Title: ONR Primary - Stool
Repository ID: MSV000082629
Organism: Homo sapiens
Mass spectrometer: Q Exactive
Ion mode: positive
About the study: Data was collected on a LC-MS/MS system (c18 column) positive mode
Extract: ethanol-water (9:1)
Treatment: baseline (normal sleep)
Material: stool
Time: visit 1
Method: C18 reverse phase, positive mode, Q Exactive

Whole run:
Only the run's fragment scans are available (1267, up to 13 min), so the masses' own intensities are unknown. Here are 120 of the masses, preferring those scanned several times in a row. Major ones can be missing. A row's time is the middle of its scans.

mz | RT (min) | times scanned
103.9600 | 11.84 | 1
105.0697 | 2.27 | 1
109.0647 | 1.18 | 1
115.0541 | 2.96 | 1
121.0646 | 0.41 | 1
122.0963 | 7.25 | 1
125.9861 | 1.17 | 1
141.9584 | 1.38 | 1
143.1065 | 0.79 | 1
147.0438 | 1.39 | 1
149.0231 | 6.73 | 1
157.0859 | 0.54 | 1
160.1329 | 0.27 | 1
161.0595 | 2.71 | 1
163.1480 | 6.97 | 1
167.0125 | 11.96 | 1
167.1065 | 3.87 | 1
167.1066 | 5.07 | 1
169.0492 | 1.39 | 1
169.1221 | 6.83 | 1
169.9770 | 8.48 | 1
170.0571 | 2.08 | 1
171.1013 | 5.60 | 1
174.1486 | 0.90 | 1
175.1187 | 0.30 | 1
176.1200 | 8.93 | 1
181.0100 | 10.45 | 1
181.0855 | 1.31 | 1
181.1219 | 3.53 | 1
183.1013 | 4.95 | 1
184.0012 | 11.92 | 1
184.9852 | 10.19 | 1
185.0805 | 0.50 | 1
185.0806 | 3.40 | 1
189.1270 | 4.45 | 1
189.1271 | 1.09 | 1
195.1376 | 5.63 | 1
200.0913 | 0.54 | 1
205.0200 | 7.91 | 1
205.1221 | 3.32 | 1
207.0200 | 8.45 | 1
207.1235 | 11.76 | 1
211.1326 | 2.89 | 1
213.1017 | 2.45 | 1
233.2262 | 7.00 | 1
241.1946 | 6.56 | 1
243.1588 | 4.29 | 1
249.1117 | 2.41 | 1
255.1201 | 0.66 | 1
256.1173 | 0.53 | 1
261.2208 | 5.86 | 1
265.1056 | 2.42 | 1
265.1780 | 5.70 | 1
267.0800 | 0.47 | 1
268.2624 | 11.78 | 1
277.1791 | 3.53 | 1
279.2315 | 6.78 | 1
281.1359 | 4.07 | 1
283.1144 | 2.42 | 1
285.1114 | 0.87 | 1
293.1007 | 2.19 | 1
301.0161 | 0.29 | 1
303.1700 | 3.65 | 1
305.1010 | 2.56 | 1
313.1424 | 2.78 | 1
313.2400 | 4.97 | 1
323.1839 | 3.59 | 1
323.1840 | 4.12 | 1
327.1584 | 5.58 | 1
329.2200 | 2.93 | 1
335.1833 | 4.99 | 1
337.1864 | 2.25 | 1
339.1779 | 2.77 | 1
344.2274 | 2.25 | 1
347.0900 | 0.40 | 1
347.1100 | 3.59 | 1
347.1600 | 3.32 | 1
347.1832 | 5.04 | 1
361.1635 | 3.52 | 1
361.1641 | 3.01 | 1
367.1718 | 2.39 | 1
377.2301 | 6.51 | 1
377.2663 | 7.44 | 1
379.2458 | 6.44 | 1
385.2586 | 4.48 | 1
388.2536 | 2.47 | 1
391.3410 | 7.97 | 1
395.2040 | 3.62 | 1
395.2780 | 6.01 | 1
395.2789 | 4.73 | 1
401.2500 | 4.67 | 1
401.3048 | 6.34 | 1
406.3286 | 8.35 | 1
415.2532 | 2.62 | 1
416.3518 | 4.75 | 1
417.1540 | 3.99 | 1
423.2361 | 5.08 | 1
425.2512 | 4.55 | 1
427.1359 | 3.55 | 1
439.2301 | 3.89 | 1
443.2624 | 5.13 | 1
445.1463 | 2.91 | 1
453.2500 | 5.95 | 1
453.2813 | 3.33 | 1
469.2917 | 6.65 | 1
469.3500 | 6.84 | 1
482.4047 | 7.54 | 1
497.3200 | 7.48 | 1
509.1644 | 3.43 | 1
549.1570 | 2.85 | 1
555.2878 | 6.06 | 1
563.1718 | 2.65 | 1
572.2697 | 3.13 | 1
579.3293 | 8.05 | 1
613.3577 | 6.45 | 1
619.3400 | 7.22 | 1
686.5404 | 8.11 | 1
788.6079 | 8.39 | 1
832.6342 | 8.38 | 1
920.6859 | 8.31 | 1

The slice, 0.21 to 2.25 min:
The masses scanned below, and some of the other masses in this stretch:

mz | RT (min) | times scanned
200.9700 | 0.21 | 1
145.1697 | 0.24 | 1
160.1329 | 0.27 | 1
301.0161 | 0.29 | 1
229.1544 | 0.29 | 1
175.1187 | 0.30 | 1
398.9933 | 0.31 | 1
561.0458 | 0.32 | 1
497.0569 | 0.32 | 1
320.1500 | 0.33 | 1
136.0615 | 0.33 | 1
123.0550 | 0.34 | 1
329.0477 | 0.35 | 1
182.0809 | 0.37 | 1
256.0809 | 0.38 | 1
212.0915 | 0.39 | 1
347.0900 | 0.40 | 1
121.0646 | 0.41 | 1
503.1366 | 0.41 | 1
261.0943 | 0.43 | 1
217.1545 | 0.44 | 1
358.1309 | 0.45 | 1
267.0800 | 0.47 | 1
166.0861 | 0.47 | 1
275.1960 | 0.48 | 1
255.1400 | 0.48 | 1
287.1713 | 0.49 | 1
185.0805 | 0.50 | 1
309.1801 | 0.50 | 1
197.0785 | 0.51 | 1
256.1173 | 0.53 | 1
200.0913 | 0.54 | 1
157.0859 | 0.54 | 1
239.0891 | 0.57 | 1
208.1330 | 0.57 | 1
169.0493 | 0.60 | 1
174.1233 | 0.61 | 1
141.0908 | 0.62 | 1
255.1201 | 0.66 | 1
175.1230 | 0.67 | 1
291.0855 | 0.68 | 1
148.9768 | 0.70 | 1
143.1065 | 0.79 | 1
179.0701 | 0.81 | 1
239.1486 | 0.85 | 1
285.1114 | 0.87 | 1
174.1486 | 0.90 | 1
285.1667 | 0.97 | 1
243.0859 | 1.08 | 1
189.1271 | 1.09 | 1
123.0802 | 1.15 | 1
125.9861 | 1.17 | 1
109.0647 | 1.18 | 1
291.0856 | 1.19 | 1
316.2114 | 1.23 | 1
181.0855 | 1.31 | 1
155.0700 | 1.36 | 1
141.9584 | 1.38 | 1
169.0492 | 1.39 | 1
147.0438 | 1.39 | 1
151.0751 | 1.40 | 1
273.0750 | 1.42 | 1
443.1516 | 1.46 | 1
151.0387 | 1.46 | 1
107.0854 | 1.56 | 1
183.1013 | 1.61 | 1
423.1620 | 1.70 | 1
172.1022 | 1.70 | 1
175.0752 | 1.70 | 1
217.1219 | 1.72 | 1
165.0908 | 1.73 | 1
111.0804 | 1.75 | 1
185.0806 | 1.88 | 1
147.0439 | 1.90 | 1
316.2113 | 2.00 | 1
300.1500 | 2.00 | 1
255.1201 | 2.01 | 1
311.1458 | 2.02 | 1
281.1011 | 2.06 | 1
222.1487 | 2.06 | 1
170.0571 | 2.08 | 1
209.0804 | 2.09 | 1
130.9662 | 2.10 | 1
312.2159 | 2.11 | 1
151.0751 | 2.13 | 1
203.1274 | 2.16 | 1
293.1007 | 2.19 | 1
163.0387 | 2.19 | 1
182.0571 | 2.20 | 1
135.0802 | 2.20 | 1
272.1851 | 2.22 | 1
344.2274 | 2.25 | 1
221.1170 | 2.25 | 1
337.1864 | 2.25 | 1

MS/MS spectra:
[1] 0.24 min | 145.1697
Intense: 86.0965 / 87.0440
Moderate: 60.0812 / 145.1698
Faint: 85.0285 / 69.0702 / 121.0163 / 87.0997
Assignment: Ion formula C8H21N2+; adduct and structure open. Likely class: Organonitrogen compounds.
Structure candidates for C8H21N2 [M]+, most likely first: 0.45 C[N+](C)(C)CCCCCN; 0.55 other
Fragment ions: 145.1698 precursor; 86.0965 C5H12N+ loss of C3H9N; 69.0702 C5H9+; 60.0812 C3H10N+ loss of C5H11N

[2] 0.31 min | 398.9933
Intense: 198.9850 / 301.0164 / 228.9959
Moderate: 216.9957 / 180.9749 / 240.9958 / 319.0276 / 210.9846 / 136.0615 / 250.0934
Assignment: Precursor loses H3PO4 to 301.0164. By mass alone: 136.0615 C5H6N5+.

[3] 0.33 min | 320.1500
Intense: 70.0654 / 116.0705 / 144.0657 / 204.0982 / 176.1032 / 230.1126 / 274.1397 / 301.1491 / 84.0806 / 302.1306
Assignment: By mass alone: 144.0657 C6H10NO3+, 116.0705 C5H10NO2+, 84.0806 C5H10N+, 70.0654 C4H8N+. Possible markers: 84.0806 (lysine or pipecolate immonium), 70.0654 (proline immonium).

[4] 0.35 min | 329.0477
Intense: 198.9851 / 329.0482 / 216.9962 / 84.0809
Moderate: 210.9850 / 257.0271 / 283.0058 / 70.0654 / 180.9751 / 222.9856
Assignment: By mass alone: 84.0809 C5H10N+, 70.0654 C4H8N+. Possible markers: 84.0809 (lysine or pipecolate immonium).

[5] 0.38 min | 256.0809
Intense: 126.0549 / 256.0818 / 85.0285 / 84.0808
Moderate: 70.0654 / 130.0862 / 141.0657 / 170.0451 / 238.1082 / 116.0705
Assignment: Ion formula C11H14NO6+; adduct and structure open. Likely class: Carboxylic acids and derivatives.
Structure candidates for C11H13NO6 [M+H]+, most likely first: 0.35 Diroximel, COC(=O)C=CC(=O)OCCN1C(=O)CCC1=O; 0.20 2-(3-hydroxy-2-methyl-4-oxo-1-pyridinyl)pentanedioic acid, Cc1c(O)c(=O)ccn1C(CCC(=O)O)C(=O)O; 0.45 other
Fragment ions: 256.0818 precursor; 170.0451 C7H8NO4+ loss of C4H6O2; 126.0549 C6H8NO2+; 116.0705 C5H10NO2+; 85.0285 C4H5O2+; 84.0808 C5H10N+; 70.0654 C4H8N+

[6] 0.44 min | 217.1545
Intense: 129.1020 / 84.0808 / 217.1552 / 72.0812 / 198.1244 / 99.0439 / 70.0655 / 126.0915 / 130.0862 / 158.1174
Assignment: Ion C10H21N2O3+, likely [M+H]+ of C10H20N2O3; structure open.
Structure candidates for C10H20N2O3 [M+H]+, most likely first: 0.15 ethyl (2S)-2-acetamido-6-aminohexanoate, CCOC(=O)C(CCCCN)NC(C)=O; 0.04 Lys-C4:0, CCCC(=O)NC(CCCCN)C(=O)O; 0.81 other
Fragment ions: 217.1552 precursor; 158.1174 C8H16NO2+ loss of C2H5NO; 130.0862 C6H12NO2+ loss of C4H9NO; 129.1020 C6H13N2O+ loss of C4H8O2; 126.0915 C7H12NO+ loss of C3H9NO2; 99.0439 C5H7O2+; 84.0808 C5H10N+; 72.0812 C4H10N+; 70.0655 C4H8N+

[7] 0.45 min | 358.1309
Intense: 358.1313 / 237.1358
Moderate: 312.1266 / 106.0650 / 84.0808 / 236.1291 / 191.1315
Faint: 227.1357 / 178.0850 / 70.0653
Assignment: Precursor loses CH2O2 to 312.1266. By mass alone: 106.0650 C7H8N+, 84.0808 C5H10N+, 70.0653 C4H8N+. Possible markers: 84.0808 (lysine or pipecolate immonium).

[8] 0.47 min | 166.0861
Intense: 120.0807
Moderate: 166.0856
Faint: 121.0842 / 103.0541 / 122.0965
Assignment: C9H11NO2, seen as [M+H]+. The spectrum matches Phenylalanine, NC(Cc1ccccc1)C(=O)O (MSI level 2).
Fragment ions: 166.0856 precursor; 120.0807 C8H10N+ loss of CH2O2; 103.0541 C8H7+ loss of CH5NO2

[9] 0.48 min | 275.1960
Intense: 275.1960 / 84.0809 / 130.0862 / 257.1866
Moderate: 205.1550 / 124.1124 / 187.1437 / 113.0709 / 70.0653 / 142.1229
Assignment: Ion C13H27N2O4+, likely [M+H]+ of C13H26N2O4; structure open.
Fragment ions: 275.1960 precursor; 257.1866 C13H25N2O3+ loss of H2O; 205.1550 C9H21N2O3+ loss of C4H6O; 187.1437 C9H19N2O2+ loss of C4H8O2; 142.1229 C8H16NO+; 130.0862 C6H12NO2+; 124.1124 C8H14N+; 113.0709 C5H9N2O+; 84.0809 C5H10N+; 70.0653 C4H8N+

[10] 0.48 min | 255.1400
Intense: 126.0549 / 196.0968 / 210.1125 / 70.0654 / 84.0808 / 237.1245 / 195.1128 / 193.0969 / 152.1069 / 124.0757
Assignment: Unknown.

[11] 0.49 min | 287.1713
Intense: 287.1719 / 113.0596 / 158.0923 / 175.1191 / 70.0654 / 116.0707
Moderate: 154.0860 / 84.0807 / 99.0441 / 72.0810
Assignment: Ion C12H23N4O4+, likely [M+H]+ of C12H22N4O4; structure open. Likely class: Carboxylic acids and derivatives.
Structure candidates for C12H22N4O4 [M+H]+, most likely first: 0.18 CC(=O)CCCC(=O)NC(CCCNC(=N)N)C(=O)O (in silico); 0.82 other
Fragment ions: 287.1719 precursor; 175.1191 C6H15N4O2+; 158.0923 C6H12N3O2+; 154.0860 C8H12NO2+; 116.0707 C5H10NO2+; 113.0596 C6H9O2+; 99.0441 C5H7O2+; 84.0807 C5H10N+; 72.0810 C4H10N+; 70.0654 C4H8N+

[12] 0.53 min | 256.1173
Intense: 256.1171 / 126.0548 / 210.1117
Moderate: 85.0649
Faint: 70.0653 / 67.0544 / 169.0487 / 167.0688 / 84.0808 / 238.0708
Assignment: Ion C12H18NO5+, likely [M+H]+ of C12H17NO5; structure open.
Fragment ions: 256.1171 precursor; 210.1117 C11H16NO3+ loss of CH2O2; 169.0487 C8H9O4+ loss of C4H9NO; 126.0548 C6H8NO2+; 85.0649 C5H9O+; 84.0808 C5H10N+; 70.0653 C4H8N+; 67.0544 C5H7+

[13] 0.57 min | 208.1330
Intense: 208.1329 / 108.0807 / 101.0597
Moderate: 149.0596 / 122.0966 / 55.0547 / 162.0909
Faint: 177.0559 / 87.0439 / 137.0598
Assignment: Ion formula C12H18NO2+; adduct and structure open.
Fragment ions: 208.1329 precursor; 162.0909 C10H12NO+ loss of C2H6O; 149.0596 C9H9O2+ loss of C3H9N; 137.0598 C8H9O2+ loss of C4H9N; 122.0966 C8H12N+ loss of C4H6O2; 108.0807 C7H10N+; 101.0597 C5H9O2+; 87.0439 C4H7O2+; 55.0547 C4H7+

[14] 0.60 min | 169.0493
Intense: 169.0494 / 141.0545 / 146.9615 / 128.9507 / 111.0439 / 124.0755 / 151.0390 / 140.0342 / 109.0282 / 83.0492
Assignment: Precursor loses H2O to 151.0390, CO to 141.0545, C2H4O2 to 109.0282, C3H2O3 to 83.0492. By mass alone: 141.0545 C7H9O3+, 140.0342 C6H6NO3+, 111.0439 C6H7O2+, 109.0282 C6H5O2+, 83.0492 C5H7O+.

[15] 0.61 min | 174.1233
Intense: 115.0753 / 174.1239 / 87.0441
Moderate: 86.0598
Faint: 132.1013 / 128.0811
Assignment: Ion C7H16N3O2+, likely [M+H]+ of C7H15N3O2; structure open. Likely class: Carboxylic acids and derivatives.
Structure candidates for C7H15N3O2 [M+H]+, most likely first: 0.17 ethyl 4-(diaminomethylideneamino)butanoate, CCOC(=O)CCCNC(=N)N (in silico); 0.83 other
Fragment ions: 174.1239 precursor; 132.1013 C6H14NO2+ loss of CH2N2; 115.0753 C6H11O2+ loss of CH5N3; 87.0441 C4H7O2+ loss of C3H9N3; 86.0598 C4H8NO+ loss of C3H8N2O

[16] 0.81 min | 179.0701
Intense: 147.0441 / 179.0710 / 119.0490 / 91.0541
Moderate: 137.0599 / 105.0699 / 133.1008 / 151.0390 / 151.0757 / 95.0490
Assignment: Ion formula C10H11O3+; adduct and structure open.
Fragment ions: 179.0710 precursor; 151.0757 C9H11O2+ loss of CO; 151.0390 C8H7O3+ loss of C2H4; 147.0441 C9H7O2+ loss of CH4O; 137.0599 C8H9O2+ loss of C2H2O; 119.0490 C8H7O+ loss of C2H4O2; 105.0699 C8H9+ loss of C2H2O3; 95.0490 C6H7O+ loss of C4H4O2; 91.0541 C7H7+ loss of C3H4O3

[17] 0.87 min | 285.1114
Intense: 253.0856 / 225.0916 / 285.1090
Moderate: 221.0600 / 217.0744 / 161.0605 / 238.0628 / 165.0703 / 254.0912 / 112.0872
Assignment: Ion formula C17H17O4+; adduct and structure open.
Fragment ions: 285.1090 precursor; 253.0856 C16H13O3+ loss of CH4O; 225.0916 C15H13O2+ loss of C2H4O2; 221.0600 C15H9O2+; 165.0703 C13H9+; 161.0605 C10H9O2+

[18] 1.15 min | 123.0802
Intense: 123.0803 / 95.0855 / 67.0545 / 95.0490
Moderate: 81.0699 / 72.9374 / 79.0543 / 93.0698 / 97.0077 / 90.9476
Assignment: Ion formula C8H11O+; adduct and structure open.
Fragment ions: 123.0803 precursor; 95.0855 C7H11+ loss of CO; 95.0490 C6H7O+ loss of C2H4; 93.0698 C7H9+ loss of CH2O; 81.0699 C6H9+ loss of C2H2O; 79.0543 C6H7+ loss of C2H4O; 67.0545 C5H7+ loss of C3H4O

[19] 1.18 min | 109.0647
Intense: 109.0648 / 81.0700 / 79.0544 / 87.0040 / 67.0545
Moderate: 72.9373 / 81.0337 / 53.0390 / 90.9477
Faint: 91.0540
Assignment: Ion formula C7H9O+; adduct and structure open.
Structure candidates for C7H8O [M+H]+, most likely first: 0.06 Benzyl alcohol, OCc1ccccc1; 0.04 2-propenylfuran, CC=Cc1ccco1; 0.90 other
Fragment ions: 109.0648 precursor; 91.0540 C7H7+ loss of H2O; 81.0700 C6H9+ loss of CO; 81.0337 C5H5O+ loss of C2H4; 79.0544 C6H7+ loss of CH2O; 67.0545 C5H7+ loss of C2H2O; 53.0390 C4H5+ loss of C3H4O

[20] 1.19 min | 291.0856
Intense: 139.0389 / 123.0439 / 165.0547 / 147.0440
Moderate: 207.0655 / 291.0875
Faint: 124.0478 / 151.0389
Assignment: Level 2: epicatechin | C15H14O6 | [M+H]+ | Oc1cc(O)c2c(c1)OC(c1ccc(O)c(O)c1)C(O)C2 Could also be 3`,4,4`,5,7-Pentahydroxyflavan (Oc1cc(O)c2c(c1)OC(c1ccc(O)c(O)c1)CC2O). (Phenylpropanoids and polyketides / Flavonoids).
Fragment ions: 291.0875 precursor; 207.0655 C11H11O4+ loss of C4H4O2; 165.0547 C9H9O3+; 151.0389 C8H7O3+; 147.0440 C9H7O2+; 139.0389 C7H7O3+; 123.0439 C7H7O2+

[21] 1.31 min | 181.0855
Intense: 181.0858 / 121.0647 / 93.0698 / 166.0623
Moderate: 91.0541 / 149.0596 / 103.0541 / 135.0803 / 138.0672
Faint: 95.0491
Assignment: Level 3: related to the [M+H-H2O]+ ion of Vanylglycol, COc1cc(C(O)CO)ccc1O, with +CH2 (+14.0157 Da). That gives C10H13O3+. Treat the relationship as a lead only.
Fragment ions: 181.0858 precursor; 149.0596 C9H9O2+ loss of CH4O; 138.0672 C8H10O2+•; 135.0803 C9H11O+ loss of CH2O2; 121.0647 C8H9O+ loss of C2H4O2; 103.0541 C8H7+ loss of C2H6O3; 95.0491 C6H7O+ loss of C4H6O2; 93.0698 C7H9+ loss of C3H4O3; 91.0541 C7H7+ loss of C3H6O3

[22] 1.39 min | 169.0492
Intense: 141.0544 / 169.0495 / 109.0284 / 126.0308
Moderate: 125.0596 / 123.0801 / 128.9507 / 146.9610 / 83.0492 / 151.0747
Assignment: Ion C8H9O4+, likely [M+H]+ of C8H8O4; structure open.
Fragment ions: 169.0495 precursor; 141.0544 C7H9O3+ loss of CO; 126.0308 C6H6O3+•; 125.0596 C7H9O2+ loss of CO2; 109.0284 C6H5O2+ loss of C2H4O2; 83.0492 C5H7O+ loss of C3H2O3

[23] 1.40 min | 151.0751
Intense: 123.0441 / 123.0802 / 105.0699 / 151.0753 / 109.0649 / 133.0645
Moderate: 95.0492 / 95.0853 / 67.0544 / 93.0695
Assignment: Ion formula C9H11O2+; adduct and structure open.
Fragment ions: 151.0753 precursor; 133.0645 C9H9O+ loss of H2O; 123.0802 C8H11O+ loss of CO; 123.0441 C7H7O2+ loss of C2H4; 109.0649 C7H9O+ loss of C2H2O; 105.0699 C8H9+ loss of CH2O2; 95.0853 C7H11+ loss of C2O2; 95.0492 C6H7O+ loss of C3H4O; 93.0695 C7H9+ loss of C2H2O2; 67.0544 C5H7+ loss of C4H4O2

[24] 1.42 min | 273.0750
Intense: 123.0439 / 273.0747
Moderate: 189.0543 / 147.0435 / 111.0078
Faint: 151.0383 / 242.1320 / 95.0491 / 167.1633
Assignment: Ion formula C15H13O5+; adduct and structure open.
Fragment ions: 273.0747 precursor; 189.0543 C11H9O3+ loss of C4H4O2; 151.0383 C8H7O3+; 147.0435 C9H7O2+; 123.0439 C7H7O2+; 111.0078 C5H3O3+

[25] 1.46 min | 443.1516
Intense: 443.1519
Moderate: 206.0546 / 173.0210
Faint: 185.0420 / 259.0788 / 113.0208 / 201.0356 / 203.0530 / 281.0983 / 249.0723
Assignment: Ion C18H28NaO11+, likely [M+Na]+ of C18H28O11; structure open.
Fragment ions: 443.1519 precursor; 259.0788 C9H16NaO7+; 249.0723 C11H14NaO5+; 206.0546 C9H11NaO4+•; 203.0530 C6H12NaO6+; 185.0420 C6H10NaO5+; 173.0210 C8H6NaO3+; 113.0208 C3H6NaO3+

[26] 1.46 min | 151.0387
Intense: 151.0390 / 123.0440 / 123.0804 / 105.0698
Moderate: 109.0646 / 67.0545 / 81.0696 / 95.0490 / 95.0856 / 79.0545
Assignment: Comes out with scan 22, and together they fit one molecule, C8H8O4, as [M+H]+ there and [M+H-H2O]+ here. So this ion is probably C8H7O3+.
Structure candidates, most likely first: 0.07 2,6-bis(hydroxymethyl)cyclohexa-2,5-diene-1,4-dione, O=C1C=C(CO)C(=O)C(CO)=C1 as [M+H-H2O]+; 0.04 4-methyl-3,6-dioxocyclohexa-1,4-diene-1-carbaldehyde, CC1=CC(=O)C(C=O)=CC1=O as [M+H]+; 0.03 3,5-dihydroxy-4,6-dimethylcyclohexa-3,5-diene-1,2-dione, CC1=C(O)C(=O)C(=O)C(C)=C1O as [M+H-H2O]+; 0.86 other
Fragment ions: 151.0390 precursor; 123.0440 C7H7O2+ loss of CO; 95.0490 C6H7O+ loss of C2O2; 79.0545 C6H7+ loss of C2O3; 67.0545 C5H7+ loss of C3O3

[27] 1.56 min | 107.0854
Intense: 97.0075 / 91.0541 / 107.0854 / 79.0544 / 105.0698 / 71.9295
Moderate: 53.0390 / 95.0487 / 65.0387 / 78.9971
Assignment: Ion formula C8H11+; adduct and structure open.

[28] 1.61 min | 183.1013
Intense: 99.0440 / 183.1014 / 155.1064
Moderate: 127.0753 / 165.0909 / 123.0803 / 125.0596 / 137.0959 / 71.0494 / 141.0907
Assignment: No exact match. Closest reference: 4-Hydroxy-6-methyl-2-pyrone, Cc1cc(O)cc(=O)o1 ([M+H]+ 127.0390), shifted by +56.0626 (+C4H8). Formula C10H14O3, [M+H]+. The scaffold is a hypothesis.
Fragment ions: 183.1014 precursor; 165.0909 C10H13O2+ loss of H2O; 155.1064 C9H15O2+ loss of CO; 141.0907 C8H13O2+ loss of C2H2O; 137.0959 C9H13O+ loss of CH2O2; 125.0596 C7H9O2+ loss of C3H6O; 123.0803 C8H11O+ loss of C2H4O2; 99.0440 C5H7O2+ loss of C5H8O; 71.0494 C4H7O+

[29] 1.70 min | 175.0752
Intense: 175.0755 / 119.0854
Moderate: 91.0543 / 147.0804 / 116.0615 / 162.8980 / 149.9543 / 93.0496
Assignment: Ion formula C11H11O2+; adduct and structure open.
Structure candidates for C11H10O2 [M+H]+, most likely first: 0.20 4,7-dimethyl-3H-indene-1,2-dione, Cc1ccc(C)c2c1CC(=O)C2=O; 0.14 5,7-dimethyl-1-benzofuran-3-carbaldehyde, Cc1cc(C)c2occ(C=O)c2c1; 0.08 4,7-dimethylcoumarin, Cc1ccc2c(C)cc(=O)oc2c1; 0.58 other
Fragment ions: 175.0755 precursor; 147.0804 C10H11O+ loss of CO; 119.0854 C9H11+ loss of C2O2; 116.0615 C9H8+•; 91.0543 C7H7+ loss of C4H4O2

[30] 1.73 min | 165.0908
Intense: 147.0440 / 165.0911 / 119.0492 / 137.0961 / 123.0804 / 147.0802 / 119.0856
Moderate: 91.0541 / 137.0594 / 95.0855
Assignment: Ion formula C10H13O2+; adduct and structure open.
Fragment ions: 165.0911 precursor; 147.0802 C10H11O+ loss of H2O; 137.0961 C9H13O+ loss of CO; 137.0594 C8H9O2+ loss of C2H4; 123.0804 C8H11O+ loss of C2H2O; 119.0856 C9H11+ loss of CH2O2; 119.0492 C8H7O+ loss of C2H6O; 95.0855 C7H11+ loss of C3H2O2; 91.0541 C7H7+ loss of C3H6O2

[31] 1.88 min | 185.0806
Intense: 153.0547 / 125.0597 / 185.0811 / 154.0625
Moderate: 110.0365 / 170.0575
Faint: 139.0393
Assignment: Neutral formula C9H12O4 ([M+H]+); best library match 3,4,5-Trimethoxyphenol, SMILES COc1cc(O)cc(OC)c1OC.
Fragment ions: 185.0811 precursor; 154.0625 C8H10O3+•; 153.0547 C8H9O3+ loss of CH4O; 139.0393 C7H7O3+ loss of C2H6O; 125.0597 C7H9O2+ loss of C2H4O2

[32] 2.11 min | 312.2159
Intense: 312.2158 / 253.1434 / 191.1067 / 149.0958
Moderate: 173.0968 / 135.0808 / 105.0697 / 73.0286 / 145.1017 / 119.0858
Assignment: Ion C17H30NO4+, likely [M]+ of C17H30NO4; structure open.
Structure candidates for C17H30NO4 [M]+, most likely first: 0.11 C[N+](C)(C)CCOC(=O)CC1CCC(=O)C1CC=CCCO (in silico); 0.89 other
Fragment ions: 312.2158 precursor; 253.1434 C14H21O4+ loss of C3H9N; 149.0958 C10H13O+; 145.1017 C11H13+; 135.0808 C9H11O+; 119.0858 C9H11+; 105.0697 C8H9+; 73.0286 C3H5O2+

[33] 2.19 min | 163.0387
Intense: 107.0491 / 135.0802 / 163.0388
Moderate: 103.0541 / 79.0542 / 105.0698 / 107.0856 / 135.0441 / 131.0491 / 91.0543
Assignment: Ion formula C9H7O3+; adduct and structure open.
Fragment ions: 163.0388 precursor; 135.0441 C8H7O2+ loss of CO; 107.0491 C7H7O+ loss of C2O2; 91.0543 C7H7+ loss of C2O3; 79.0542 C6H7+ loss of C3O3

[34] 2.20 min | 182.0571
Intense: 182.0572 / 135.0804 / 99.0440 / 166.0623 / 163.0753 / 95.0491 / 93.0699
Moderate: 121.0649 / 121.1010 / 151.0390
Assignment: By mass alone: 121.0649 C8H9O+, 99.0440 C5H7O2+.

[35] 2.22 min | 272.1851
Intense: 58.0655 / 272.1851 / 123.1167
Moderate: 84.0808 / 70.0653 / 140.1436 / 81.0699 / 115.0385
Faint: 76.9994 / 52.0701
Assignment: Ion C14H26NO4+, likely [M+H]+ of C14H25NO4; structure open.
Structure candidates for C14H25NO4 [M+H]+, most likely first: 0.25 COC(=O)CCC(=O)OC1CC(C)(C)NC(C)(C)C1; 0.23 CC1(C)CC(OC(=O)CCCC(=O)O)CC(C)(C)N1; 0.04 CC(CC(=O)OC1CC(C)(C)NC(C)(C)C1)C(=O)O; 0.48 other
Fragment ions: 272.1851 precursor; 140.1436 C9H18N+; 123.1167 C9H15+; 115.0385 C5H7O3+; 84.0808 C5H10N+; 81.0699 C6H9+; 70.0653 C4H8N+; 58.0655 C3H8N+

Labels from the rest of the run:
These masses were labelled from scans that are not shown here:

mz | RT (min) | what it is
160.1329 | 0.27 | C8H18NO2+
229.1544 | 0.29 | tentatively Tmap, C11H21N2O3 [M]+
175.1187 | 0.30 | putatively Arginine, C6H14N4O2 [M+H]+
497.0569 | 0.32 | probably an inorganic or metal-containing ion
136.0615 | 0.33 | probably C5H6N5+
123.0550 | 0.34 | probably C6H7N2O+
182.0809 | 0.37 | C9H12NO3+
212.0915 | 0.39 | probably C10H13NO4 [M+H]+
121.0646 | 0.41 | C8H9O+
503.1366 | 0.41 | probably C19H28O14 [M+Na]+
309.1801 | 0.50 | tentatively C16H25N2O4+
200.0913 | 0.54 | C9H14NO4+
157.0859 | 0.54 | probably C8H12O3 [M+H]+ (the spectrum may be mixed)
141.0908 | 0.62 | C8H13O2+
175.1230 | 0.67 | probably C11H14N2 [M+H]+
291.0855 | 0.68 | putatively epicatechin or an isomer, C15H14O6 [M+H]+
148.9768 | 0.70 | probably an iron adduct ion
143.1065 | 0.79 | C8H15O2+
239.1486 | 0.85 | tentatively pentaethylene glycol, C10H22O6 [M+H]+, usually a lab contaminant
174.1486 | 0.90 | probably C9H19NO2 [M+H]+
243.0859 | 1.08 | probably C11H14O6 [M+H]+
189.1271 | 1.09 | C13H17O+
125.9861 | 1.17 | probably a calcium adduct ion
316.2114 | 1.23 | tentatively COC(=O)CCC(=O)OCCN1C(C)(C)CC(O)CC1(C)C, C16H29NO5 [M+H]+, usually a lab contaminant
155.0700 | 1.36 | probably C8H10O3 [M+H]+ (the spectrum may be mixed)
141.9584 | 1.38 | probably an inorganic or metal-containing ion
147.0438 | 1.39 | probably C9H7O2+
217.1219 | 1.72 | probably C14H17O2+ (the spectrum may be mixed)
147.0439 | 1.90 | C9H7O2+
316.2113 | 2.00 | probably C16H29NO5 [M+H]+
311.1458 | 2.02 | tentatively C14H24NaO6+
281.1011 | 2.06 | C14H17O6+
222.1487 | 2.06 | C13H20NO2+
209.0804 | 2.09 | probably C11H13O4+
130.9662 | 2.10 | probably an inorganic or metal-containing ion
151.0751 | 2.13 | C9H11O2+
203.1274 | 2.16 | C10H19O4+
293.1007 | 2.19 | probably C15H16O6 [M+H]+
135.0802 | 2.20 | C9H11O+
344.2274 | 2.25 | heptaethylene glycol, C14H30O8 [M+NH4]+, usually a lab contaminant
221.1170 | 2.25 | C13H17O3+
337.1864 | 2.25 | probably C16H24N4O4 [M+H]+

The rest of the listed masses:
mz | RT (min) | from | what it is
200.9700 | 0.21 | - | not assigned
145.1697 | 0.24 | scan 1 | C8H21N2+
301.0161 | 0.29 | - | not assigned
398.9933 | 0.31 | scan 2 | not assigned
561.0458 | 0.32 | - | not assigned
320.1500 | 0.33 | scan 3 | not assigned
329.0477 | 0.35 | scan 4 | not assigned
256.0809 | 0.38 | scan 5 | C11H14NO6+
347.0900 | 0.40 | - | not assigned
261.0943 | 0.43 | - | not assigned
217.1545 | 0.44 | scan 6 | probably C10H20N2O3 [M+H]+
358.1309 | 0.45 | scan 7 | not assigned
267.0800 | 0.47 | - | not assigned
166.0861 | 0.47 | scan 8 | putatively Phenylalanine, C9H11NO2 [M+H]+
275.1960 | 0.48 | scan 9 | probably C13H26N2O4 [M+H]+
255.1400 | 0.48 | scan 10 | not assigned
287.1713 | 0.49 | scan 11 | probably C12H22N4O4 [M+H]+
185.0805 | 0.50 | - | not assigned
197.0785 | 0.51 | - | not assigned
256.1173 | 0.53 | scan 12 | probably C12H17NO5 [M+H]+
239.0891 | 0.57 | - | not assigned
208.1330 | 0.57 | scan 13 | C12H18NO2+
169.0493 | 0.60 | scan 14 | not assigned
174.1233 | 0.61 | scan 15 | probably C7H15N3O2 [M+H]+
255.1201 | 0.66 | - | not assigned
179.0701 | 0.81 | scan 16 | C10H11O3+
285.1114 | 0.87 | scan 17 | C17H17O4+
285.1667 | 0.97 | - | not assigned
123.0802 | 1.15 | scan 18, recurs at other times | C8H11O+ (perhaps background, or a peak's tail)
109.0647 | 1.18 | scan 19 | C7H9O+
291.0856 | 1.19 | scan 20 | putatively epicatechin or an isomer, C15H14O6 [M+H]+
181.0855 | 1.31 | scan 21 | C10H13O3+
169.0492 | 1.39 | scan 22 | probably C8H8O4 [M+H]+
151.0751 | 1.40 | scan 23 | C9H11O2+
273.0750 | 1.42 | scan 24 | C15H13O5+
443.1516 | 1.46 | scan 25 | probably C18H28O11 [M+Na]+
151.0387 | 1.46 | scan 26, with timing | probably [M+H-H2O]+ of the molecule that gives 169.0492 (C8H8O4)
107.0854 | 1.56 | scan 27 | probably C8H11+
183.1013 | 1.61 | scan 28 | probably C10H14O3 [M+H]+
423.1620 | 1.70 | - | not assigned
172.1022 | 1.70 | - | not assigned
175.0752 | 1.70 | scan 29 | C11H11O2+
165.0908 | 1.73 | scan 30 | C10H13O2+
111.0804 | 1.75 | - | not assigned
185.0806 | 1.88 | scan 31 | putatively 3,4,5-Trimethoxyphenol, C9H12O4 [M+H]+
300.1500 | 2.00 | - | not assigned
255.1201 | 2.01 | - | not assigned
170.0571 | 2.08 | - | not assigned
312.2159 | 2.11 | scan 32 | probably C17H30NO4 [M]+
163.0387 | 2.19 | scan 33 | C9H7O3+
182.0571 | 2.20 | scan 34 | not assigned
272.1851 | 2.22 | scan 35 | probably C14H25NO4 [M+H]+

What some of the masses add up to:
- At 1.39 min, 2 masses probably come from one molecule, C8H8O4: 169.0492 [M+H]+ and 151.0387 [M+H-H2O]+.